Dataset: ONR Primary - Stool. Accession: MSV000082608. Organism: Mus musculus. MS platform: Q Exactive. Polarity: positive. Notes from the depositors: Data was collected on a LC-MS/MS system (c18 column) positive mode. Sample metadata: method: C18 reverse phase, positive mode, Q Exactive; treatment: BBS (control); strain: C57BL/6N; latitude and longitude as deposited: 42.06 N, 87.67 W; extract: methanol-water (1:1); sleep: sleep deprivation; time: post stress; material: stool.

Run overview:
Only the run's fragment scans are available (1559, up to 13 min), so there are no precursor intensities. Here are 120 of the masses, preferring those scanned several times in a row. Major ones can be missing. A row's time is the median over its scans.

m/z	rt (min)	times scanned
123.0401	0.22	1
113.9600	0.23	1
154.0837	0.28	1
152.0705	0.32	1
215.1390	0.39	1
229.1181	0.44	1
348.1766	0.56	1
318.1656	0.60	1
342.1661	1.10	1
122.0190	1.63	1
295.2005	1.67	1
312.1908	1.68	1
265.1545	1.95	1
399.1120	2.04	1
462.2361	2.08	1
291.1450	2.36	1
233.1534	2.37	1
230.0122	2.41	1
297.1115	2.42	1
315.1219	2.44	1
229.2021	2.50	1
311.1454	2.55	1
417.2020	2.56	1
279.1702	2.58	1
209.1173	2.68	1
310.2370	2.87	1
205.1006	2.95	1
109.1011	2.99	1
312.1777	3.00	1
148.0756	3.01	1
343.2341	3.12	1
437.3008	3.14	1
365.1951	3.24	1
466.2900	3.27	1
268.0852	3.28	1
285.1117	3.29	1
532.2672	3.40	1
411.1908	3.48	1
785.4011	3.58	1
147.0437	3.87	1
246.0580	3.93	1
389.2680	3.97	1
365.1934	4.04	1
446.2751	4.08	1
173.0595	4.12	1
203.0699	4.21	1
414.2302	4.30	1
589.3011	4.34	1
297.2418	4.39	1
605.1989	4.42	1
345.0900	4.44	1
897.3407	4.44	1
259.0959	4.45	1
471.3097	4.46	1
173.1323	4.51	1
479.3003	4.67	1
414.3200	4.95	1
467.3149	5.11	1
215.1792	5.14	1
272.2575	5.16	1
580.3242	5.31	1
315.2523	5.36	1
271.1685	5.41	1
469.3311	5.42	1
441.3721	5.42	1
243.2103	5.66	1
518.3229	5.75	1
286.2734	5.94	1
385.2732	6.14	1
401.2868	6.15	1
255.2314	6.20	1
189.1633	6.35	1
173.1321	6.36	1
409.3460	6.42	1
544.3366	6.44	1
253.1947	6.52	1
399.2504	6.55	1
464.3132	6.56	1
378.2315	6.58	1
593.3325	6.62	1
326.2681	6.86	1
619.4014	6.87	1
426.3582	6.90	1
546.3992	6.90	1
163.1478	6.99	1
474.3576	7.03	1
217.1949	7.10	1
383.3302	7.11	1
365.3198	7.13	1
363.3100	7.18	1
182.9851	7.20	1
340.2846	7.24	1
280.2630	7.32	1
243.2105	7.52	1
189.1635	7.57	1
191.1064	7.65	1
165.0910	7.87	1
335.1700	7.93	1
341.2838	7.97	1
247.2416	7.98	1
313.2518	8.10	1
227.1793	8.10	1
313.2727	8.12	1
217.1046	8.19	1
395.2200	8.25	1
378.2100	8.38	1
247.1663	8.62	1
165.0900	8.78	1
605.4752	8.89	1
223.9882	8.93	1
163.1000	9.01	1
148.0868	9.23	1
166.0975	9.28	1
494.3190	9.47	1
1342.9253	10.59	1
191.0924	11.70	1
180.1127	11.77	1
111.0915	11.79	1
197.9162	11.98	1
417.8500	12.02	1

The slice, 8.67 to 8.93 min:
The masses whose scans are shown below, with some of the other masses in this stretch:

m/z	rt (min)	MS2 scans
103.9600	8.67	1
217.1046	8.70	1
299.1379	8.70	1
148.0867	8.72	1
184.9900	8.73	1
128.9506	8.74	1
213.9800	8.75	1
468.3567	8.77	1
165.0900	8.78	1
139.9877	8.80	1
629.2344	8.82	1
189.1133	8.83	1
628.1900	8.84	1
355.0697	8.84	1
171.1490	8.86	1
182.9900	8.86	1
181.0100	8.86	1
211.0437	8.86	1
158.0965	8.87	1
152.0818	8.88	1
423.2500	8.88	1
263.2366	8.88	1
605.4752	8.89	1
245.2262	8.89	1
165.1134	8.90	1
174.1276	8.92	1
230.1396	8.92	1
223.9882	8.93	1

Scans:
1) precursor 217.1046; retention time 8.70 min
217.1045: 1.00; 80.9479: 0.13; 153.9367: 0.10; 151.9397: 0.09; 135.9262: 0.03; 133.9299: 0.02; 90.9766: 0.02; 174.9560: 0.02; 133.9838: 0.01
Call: Reads as inorganic or metal-containing ion.

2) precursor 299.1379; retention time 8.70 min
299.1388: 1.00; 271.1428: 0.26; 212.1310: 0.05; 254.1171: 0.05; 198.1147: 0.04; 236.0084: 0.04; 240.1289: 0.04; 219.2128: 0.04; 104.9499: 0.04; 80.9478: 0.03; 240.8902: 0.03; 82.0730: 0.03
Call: Ion formula probably C17H19N2O3+.
Fragment ions:
198.1147: C13H14N2+•
212.1310: C14H16N2+•
254.1171: C16H16NO2+
271.1428: C16H19N2O2+
299.1388: C17H19N2O3+ precursor

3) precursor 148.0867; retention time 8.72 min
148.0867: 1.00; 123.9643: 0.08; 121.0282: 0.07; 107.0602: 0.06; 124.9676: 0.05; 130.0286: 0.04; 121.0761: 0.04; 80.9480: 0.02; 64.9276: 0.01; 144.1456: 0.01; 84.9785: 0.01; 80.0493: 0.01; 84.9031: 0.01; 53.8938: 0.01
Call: Ion formula probably C8H10N3+.

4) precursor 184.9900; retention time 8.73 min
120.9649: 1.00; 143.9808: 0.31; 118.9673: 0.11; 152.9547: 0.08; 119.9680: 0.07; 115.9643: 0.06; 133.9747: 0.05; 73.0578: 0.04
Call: Reads as inorganic or metal-containing ion.

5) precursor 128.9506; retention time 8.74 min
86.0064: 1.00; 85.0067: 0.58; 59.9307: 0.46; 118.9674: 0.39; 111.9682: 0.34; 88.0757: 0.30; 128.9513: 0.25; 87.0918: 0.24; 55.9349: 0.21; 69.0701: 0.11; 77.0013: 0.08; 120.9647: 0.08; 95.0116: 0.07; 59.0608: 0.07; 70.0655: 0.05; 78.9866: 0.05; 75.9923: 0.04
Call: Reads as inorganic or metal-containing ion. A better scan would help confirm this.

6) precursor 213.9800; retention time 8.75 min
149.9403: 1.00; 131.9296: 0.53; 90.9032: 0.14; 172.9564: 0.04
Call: Reads as inorganic or metal-containing ion.

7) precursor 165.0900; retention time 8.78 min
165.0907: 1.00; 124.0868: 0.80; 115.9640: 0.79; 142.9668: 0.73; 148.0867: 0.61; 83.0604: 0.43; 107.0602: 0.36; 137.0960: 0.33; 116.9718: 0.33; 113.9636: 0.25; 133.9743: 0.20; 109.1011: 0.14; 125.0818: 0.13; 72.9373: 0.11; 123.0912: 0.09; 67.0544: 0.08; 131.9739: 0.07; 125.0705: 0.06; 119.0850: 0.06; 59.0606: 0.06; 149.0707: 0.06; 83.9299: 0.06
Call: Ion formula C10H13O2+; adduct and structure open. Much of the strong signal is not assigned to this ion.

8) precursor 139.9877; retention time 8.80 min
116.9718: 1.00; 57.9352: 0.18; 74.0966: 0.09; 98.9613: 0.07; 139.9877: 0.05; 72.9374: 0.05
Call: Likely nickel adduct ion: NiC4H6N2+.

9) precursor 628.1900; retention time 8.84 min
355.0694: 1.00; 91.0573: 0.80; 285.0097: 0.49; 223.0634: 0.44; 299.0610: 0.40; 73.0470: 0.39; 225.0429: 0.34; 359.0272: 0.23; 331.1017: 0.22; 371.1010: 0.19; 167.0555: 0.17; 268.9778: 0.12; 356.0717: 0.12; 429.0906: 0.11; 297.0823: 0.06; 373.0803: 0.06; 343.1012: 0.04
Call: Reads as siloxane background ion.

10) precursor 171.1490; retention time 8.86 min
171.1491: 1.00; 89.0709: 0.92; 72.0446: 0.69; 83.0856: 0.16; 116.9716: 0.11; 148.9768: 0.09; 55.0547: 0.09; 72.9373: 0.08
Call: [M+H]+ of C9H18N2O; best candidate, uncertain: 3-Cyclohexyl-1,1-dimethylurea, CN(C)C(=O)NC1CCCCC1.
Fragment ions:
55.0547: C4H7+
72.0446: C3H6NO+
83.0856: C6H11+
89.0709: C3H9N2O+
171.1491: C9H19N2O+ precursor
Structure candidates for C9H18N2O [M+H]+, most likely first:
3-Cyclohexyl-1,1-dimethylurea, CN(C)C(=O)NC1CCCCC1 59%
not listed 41%

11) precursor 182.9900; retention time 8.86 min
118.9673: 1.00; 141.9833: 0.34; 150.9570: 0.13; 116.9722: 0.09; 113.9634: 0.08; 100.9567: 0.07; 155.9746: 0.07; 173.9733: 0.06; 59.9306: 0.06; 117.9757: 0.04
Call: Reads as inorganic or metal-containing ion.

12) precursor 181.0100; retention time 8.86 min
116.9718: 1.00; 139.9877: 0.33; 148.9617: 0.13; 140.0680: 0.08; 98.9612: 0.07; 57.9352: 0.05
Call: Reads as inorganic or metal-containing ion.

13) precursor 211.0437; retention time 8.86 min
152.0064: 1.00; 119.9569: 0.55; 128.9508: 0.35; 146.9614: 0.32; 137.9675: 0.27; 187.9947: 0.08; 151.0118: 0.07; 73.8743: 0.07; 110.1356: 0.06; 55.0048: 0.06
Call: Reads as inorganic or metal-containing ion. A better scan would help confirm this.

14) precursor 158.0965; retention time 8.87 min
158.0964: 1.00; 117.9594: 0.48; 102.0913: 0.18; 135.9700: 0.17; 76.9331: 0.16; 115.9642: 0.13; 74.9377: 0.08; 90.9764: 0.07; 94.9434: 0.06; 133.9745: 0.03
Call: Reads as inorganic or metal-containing ion.

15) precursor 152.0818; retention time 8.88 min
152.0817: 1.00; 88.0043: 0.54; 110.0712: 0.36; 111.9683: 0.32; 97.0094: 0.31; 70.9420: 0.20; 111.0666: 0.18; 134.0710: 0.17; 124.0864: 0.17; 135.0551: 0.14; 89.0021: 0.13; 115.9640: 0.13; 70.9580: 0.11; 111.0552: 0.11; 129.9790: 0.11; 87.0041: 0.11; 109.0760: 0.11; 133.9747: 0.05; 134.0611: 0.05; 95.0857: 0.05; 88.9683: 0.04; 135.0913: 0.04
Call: Ion formula probably C7H10N3O+.

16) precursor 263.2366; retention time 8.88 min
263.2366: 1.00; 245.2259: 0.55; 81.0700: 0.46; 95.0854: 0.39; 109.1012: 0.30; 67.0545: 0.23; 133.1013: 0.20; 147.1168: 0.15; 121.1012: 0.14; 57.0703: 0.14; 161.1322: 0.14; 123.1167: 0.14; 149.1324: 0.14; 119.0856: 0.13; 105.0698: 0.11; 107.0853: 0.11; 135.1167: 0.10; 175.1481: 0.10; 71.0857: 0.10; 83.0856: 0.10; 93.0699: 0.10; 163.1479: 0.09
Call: Ion formula C18H31O+; adduct and structure open. Likely class: Fatty Acyls.
Fragment ions:
57.0703: C4H9+
67.0545: C5H7+
71.0857: C5H11+
81.0700: C6H9+
83.0856: C6H11+
93.0699: C7H9+
95.0854: C7H11+
105.0698: C8H9+
107.0853: C8H11+
109.1012: C8H13+
119.0856: C9H11+
121.1012: C9H13+
123.1167: C9H15+
133.1013: C10H13+
135.1167: C10H15+
147.1168: C11H15+
149.1324: C11H17+
161.1322: C12H17+
163.1479: C12H19+
175.1481: C13H19+
245.2259: C18H29+
263.2366: C18H31O+ precursor

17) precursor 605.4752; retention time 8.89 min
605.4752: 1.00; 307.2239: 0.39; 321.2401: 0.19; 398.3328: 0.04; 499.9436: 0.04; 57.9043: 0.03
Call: Ion formula probably C35H66NaO6+. A better scan would help confirm this.
Fragment ions:
307.2239: C17H32NaO3+
321.2401: C18H34NaO3+
605.4752: C35H66NaO6+ precursor

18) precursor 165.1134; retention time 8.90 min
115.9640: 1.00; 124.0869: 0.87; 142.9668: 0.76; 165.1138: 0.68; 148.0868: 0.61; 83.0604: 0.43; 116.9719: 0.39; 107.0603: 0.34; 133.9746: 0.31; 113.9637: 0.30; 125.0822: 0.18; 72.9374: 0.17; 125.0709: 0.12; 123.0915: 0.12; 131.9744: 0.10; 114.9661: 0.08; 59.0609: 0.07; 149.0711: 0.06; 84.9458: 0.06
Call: Ion formula probably C8H13N4+.

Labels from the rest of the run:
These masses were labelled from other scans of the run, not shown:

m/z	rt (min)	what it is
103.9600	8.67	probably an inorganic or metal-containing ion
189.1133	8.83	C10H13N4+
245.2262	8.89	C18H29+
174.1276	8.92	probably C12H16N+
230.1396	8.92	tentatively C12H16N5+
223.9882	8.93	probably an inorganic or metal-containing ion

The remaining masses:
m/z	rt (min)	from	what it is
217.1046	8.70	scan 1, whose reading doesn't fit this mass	unknown
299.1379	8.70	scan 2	tentatively C17H19N2O3+
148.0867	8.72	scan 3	tentatively C8H10N3+
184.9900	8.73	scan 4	probably an inorganic or metal-containing ion
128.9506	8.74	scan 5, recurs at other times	probably an inorganic or metal-containing ion (perhaps background, or a peak's tail)
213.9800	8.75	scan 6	probably an inorganic or metal-containing ion
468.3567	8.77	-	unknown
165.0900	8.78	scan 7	probably C10H13O2+ (the spectrum may be mixed)
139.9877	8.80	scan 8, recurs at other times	probably a nickel adduct ion (perhaps background, or a peak's tail)
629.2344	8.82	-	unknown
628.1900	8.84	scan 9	probably a siloxane background ion
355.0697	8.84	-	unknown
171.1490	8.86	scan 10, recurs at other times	tentatively 3-Cyclohexyl-1,1-dimethylurea, C9H18N2O [M+H]+ (perhaps background, or a peak's tail)
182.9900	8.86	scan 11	probably an inorganic or metal-containing ion
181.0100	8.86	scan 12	probably an inorganic or metal-containing ion
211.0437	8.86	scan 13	probably an inorganic or metal-containing ion
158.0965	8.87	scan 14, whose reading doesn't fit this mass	unknown
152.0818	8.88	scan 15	tentatively C7H10N3O+
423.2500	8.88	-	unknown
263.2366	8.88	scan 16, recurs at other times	C18H31O+ (perhaps background, or a peak's tail)
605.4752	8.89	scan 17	tentatively C35H66NaO6+
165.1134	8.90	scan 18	tentatively C8H13N4+